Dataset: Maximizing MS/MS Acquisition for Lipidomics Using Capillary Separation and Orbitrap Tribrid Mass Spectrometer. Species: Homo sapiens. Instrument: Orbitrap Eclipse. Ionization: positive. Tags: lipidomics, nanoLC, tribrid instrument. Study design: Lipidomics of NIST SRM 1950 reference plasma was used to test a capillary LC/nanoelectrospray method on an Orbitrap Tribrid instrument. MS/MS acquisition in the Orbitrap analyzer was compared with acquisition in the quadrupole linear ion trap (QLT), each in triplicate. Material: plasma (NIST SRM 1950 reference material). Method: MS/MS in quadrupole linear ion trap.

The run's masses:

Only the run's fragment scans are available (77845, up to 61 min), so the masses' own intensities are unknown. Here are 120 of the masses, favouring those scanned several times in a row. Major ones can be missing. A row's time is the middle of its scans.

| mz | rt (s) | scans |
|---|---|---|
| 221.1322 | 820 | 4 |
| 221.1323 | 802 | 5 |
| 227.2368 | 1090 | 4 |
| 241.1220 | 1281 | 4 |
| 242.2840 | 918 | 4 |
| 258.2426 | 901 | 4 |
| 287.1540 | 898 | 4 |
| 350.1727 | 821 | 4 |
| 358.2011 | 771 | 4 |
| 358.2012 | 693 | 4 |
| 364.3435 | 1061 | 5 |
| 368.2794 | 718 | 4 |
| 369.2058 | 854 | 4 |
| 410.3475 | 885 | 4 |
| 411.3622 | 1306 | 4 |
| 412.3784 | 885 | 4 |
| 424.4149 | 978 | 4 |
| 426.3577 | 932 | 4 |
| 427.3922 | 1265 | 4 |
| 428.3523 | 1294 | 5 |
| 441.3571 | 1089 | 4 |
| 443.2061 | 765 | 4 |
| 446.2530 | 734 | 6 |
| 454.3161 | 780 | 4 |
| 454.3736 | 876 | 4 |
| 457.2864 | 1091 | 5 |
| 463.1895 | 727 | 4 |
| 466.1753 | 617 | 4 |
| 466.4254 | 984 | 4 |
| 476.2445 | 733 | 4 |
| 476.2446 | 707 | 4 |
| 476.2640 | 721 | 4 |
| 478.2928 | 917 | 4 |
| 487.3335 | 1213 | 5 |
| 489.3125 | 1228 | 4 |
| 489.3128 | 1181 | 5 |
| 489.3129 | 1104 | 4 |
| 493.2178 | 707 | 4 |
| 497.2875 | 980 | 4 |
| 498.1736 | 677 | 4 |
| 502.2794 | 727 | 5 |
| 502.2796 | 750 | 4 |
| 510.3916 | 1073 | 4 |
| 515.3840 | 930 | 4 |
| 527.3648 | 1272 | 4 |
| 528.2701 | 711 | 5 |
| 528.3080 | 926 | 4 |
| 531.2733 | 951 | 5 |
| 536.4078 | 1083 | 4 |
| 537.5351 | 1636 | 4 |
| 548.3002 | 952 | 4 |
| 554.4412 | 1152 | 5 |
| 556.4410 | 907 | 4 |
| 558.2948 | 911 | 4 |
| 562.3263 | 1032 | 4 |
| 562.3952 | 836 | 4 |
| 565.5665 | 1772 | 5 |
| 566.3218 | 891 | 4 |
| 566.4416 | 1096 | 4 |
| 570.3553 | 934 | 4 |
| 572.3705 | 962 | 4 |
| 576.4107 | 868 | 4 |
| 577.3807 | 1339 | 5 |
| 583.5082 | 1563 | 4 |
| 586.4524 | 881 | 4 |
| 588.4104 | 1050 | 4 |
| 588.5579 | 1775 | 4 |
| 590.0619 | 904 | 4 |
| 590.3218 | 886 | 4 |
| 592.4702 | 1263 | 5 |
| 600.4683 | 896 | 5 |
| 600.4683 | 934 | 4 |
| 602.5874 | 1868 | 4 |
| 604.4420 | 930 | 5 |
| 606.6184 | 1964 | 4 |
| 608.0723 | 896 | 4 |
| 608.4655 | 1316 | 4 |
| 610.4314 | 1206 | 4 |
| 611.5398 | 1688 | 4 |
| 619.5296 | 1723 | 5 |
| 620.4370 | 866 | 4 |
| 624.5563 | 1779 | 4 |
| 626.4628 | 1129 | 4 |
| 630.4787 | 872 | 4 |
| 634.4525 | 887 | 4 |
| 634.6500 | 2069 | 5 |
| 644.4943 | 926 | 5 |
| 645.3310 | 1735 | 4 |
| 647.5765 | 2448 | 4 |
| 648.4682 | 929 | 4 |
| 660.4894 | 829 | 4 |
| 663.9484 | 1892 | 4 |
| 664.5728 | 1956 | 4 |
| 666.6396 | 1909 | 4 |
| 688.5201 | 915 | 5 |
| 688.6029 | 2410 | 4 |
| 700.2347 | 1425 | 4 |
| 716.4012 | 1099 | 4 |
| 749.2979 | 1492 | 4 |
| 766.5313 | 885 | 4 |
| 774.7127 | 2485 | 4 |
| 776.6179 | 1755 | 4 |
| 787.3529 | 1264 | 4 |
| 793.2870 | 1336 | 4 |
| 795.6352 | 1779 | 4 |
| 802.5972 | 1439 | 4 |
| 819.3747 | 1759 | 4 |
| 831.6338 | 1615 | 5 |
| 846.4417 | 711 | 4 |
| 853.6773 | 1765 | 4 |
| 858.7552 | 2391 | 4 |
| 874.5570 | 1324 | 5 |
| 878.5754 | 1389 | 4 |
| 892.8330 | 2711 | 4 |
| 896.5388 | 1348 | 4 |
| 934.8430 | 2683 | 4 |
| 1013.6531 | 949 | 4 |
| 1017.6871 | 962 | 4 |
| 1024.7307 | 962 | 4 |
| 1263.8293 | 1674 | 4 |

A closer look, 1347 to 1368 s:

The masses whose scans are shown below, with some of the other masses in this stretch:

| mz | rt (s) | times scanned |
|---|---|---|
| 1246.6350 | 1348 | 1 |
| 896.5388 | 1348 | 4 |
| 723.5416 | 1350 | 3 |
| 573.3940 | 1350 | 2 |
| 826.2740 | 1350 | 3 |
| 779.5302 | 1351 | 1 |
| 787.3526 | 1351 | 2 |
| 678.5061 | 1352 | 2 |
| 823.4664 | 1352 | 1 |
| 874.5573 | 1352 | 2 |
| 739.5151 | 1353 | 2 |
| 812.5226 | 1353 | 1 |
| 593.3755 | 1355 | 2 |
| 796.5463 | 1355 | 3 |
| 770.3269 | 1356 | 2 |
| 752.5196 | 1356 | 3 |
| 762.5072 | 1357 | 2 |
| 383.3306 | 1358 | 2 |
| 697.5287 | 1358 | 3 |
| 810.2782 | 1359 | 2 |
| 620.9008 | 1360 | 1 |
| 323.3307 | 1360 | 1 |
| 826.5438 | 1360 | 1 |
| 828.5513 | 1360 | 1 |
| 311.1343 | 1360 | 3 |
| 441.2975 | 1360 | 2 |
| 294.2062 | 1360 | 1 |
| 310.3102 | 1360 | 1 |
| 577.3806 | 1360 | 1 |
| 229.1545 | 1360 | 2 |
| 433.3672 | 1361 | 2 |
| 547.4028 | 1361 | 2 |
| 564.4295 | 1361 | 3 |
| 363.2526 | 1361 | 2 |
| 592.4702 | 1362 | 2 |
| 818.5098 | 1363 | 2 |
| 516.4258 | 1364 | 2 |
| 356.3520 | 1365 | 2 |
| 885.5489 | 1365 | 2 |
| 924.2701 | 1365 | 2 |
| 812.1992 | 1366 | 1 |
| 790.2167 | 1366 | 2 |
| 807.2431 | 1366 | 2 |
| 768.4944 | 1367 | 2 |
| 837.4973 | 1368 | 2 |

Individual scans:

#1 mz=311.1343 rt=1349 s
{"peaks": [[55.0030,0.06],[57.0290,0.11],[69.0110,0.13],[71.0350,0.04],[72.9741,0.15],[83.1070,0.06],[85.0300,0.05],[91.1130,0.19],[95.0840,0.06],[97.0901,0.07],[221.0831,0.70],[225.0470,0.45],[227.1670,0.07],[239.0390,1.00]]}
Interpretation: Likely siloxane background ion. This scan alone may not settle the call. (p = 0.93)

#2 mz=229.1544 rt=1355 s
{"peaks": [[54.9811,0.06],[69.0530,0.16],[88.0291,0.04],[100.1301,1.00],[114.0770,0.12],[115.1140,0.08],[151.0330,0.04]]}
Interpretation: Best ion formula, uncertain: C11H21N2O3+. This scan alone may not settle the call. Some main peaks are unassigned, so the spectrum may be mixed.

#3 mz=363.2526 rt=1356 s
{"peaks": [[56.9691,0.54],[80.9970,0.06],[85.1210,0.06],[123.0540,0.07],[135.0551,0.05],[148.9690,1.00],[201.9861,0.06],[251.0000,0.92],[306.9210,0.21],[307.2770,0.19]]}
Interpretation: Ion formula C22H35O4+; adduct and structure open. This scan alone may not settle the call. Some main peaks are unassigned, so the spectrum may be mixed.

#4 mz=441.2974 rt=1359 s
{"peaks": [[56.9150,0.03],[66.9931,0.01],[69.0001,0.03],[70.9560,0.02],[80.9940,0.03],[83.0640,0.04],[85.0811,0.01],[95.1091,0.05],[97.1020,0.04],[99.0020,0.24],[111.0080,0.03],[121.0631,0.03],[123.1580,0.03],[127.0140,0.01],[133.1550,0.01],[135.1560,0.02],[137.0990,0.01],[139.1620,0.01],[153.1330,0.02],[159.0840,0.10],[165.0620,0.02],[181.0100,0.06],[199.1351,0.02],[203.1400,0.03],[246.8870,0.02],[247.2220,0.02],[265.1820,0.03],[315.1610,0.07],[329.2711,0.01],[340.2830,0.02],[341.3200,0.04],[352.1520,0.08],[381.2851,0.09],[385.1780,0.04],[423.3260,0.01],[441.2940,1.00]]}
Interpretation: Best ion formula, uncertain: C26H42NaO4+.

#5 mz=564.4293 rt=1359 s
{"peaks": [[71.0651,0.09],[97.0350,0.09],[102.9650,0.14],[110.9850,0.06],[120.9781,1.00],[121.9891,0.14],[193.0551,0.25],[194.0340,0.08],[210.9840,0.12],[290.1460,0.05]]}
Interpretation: Ion formula C30H62NO6S+; adduct and structure open. This scan alone may not settle the call.

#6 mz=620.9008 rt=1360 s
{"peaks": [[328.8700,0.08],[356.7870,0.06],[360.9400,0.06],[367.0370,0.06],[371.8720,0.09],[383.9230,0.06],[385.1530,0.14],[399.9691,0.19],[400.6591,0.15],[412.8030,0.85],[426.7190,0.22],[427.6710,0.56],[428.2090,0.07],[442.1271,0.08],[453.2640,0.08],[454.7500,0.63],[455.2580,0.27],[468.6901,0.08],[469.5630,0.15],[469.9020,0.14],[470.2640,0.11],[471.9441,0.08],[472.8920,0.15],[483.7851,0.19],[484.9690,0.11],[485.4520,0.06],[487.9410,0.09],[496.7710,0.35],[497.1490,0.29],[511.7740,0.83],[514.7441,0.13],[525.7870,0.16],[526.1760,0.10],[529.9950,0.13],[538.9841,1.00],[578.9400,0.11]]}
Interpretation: Likely inorganic or metal-containing ion. (p = 0.65)

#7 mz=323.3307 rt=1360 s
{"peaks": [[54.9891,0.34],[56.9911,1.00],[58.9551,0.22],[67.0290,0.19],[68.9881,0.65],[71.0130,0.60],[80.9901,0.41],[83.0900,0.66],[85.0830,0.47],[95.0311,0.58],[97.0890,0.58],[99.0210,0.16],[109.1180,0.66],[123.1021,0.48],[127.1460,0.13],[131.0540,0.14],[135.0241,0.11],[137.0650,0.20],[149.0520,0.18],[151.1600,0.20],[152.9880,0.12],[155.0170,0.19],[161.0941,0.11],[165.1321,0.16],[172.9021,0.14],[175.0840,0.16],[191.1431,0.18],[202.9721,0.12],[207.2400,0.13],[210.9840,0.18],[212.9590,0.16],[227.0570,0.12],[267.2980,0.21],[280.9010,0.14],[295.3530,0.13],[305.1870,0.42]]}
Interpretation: Unknown.

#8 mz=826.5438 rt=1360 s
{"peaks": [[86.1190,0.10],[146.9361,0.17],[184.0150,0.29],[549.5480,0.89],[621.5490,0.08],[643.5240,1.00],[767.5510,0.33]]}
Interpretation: Best ion formula, uncertain: C41H81NO13P+. This scan alone may not settle the call.

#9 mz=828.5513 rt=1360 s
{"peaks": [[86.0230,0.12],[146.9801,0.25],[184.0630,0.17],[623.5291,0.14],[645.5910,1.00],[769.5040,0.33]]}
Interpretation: C46H80NNaO8P+; most likely C46H80NO8P as [M+Na]+. No structure assigned. (p = 0.92). Likely class: Glycerophospholipids. This scan alone may not settle the call.
Peaks:
m/z 86.0230 C3H4NO2+
m/z 645.5910 C44H78NaO+ loss of C2H2NO7P

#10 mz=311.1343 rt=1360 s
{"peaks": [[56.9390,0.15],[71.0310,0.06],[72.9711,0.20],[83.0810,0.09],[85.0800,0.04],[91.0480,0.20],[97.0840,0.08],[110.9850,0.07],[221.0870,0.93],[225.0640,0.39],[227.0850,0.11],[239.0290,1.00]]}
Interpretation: Likely siloxane background ion. This scan alone may not settle the call. (p = 0.93)

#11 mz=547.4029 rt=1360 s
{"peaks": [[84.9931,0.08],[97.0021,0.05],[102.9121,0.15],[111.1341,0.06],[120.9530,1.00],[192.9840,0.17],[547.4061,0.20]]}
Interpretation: Best ion formula, uncertain: C30H59O6S+. This scan alone may not settle the call. Some main peaks are unassigned, so the spectrum may be mixed.

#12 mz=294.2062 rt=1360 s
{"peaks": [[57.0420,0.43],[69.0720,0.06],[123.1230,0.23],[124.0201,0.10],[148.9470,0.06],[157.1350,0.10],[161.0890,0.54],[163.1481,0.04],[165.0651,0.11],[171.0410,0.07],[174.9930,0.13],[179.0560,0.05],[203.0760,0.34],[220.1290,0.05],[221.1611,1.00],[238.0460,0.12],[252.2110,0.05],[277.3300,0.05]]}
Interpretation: Best ion formula, uncertain: C17H28NO3+. This scan alone may not settle the call. Some main peaks are unassigned, so the spectrum may be mixed.

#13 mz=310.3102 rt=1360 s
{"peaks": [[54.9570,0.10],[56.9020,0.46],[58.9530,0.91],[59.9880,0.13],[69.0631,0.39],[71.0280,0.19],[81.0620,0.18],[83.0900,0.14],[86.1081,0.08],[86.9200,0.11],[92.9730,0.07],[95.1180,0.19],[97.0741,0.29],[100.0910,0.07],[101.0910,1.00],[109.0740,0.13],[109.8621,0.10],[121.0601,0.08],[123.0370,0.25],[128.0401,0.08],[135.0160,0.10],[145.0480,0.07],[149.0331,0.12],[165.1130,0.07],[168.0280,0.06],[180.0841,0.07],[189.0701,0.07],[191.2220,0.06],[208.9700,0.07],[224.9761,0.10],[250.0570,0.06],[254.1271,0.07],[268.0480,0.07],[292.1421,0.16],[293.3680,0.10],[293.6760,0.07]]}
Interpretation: Best ion formula, uncertain: C20H40NO+. Some main peaks are unassigned, so the spectrum may be mixed.

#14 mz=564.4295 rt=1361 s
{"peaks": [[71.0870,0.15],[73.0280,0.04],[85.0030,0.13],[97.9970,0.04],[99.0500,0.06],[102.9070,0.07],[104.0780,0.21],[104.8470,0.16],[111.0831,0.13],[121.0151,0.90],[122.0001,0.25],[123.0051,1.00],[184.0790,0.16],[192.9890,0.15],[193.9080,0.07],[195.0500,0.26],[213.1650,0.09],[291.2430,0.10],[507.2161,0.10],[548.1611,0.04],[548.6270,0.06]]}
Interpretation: Ion formula C30H62NO6S+; adduct and structure open. This scan alone may not settle the call. Some main peaks are unassigned, so the spectrum may be mixed.

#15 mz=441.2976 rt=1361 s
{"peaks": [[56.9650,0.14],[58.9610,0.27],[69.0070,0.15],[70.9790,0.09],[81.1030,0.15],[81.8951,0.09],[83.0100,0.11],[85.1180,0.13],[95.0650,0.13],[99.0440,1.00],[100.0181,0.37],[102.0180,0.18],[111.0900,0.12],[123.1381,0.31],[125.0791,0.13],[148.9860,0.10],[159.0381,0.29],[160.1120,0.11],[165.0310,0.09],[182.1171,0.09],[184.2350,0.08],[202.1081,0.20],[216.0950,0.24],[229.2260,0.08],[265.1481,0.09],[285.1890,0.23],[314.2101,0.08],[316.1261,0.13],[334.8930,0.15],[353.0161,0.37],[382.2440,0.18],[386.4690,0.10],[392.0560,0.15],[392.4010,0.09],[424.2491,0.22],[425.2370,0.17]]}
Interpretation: Unassigned.

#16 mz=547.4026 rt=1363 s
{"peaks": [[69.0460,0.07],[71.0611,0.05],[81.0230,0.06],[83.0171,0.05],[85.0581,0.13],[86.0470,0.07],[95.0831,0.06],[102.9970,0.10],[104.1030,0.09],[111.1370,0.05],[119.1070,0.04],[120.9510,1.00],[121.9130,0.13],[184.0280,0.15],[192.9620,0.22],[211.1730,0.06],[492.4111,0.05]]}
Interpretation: Best ion formula, uncertain: C30H59O6S+. This scan alone may not settle the call. Some main peaks are unassigned, so the spectrum may be mixed.

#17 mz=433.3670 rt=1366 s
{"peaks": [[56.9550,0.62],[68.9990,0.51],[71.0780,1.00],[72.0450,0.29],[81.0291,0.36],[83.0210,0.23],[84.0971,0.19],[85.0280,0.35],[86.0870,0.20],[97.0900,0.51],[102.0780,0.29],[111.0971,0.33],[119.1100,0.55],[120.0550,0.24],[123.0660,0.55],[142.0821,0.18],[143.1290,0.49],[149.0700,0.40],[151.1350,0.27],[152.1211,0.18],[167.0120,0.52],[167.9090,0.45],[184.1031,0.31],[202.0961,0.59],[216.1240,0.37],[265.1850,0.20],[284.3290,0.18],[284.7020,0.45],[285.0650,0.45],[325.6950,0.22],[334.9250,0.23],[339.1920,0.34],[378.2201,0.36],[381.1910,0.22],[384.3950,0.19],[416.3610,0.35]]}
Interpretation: No confident match or formula.

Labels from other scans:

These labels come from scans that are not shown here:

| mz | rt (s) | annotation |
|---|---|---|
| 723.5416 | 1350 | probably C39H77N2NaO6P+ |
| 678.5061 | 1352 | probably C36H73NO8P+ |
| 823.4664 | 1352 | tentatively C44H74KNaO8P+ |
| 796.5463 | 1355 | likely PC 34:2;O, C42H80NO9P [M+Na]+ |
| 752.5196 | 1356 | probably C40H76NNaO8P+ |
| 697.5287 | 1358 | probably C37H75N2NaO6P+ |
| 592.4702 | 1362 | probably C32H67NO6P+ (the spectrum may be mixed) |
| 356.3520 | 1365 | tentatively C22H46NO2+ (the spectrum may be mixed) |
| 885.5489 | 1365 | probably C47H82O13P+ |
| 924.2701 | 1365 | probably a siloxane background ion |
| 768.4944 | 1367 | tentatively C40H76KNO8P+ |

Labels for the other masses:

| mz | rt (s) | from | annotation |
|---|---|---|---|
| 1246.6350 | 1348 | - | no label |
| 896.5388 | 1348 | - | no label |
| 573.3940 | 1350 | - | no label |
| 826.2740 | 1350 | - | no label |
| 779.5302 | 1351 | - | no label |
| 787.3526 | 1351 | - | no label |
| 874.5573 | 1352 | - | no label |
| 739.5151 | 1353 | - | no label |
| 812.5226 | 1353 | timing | probably [M+K]+ of the molecule that gives 796.5463 (likely PC 34:2;O) |
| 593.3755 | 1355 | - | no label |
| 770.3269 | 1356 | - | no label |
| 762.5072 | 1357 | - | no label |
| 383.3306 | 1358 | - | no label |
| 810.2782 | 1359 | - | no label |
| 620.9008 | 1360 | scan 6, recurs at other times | probably an inorganic or metal-containing ion (perhaps background, or a peak's tail) |
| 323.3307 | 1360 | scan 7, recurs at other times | no label (perhaps background, or a peak's tail) |
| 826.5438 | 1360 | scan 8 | tentatively C41H81NO13P+ |
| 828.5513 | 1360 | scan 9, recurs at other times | probably C46H80NO8P [M+Na]+ (perhaps background, or a peak's tail) |
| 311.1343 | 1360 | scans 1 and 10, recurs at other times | probably a siloxane background ion (perhaps background, or a peak's tail) |
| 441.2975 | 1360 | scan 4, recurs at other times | tentatively C26H42NaO4+ (perhaps background, or a peak's tail) |
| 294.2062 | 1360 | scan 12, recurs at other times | tentatively C17H28NO3+ (the spectrum may be mixed) (perhaps background, or a peak's tail) |
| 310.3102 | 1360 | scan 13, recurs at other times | tentatively C20H40NO+ (the spectrum may be mixed) (perhaps background, or a peak's tail) |
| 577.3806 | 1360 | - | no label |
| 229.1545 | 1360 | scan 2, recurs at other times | tentatively C11H21N2O3+ (the spectrum may be mixed) (perhaps background, or a peak's tail) |
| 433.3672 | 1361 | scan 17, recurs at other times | no label (perhaps background, or a peak's tail) |
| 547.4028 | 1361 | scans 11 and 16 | tentatively C30H59O6S+ (the spectrum may be mixed) |
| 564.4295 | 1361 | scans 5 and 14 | probably C30H62NO6S+ |
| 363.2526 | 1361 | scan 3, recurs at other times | probably C22H35O4+ (the spectrum may be mixed) (perhaps background, or a peak's tail) |
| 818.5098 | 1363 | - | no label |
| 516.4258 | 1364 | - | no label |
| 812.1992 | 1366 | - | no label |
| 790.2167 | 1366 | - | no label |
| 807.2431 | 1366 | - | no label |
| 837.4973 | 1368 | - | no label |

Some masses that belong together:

- At 1355 s, 2 masses probably come from one molecule, likely PC 34:2;O (C42H80NO9P): 796.5463 [M+Na]+ and 812.5226 [M+K]+.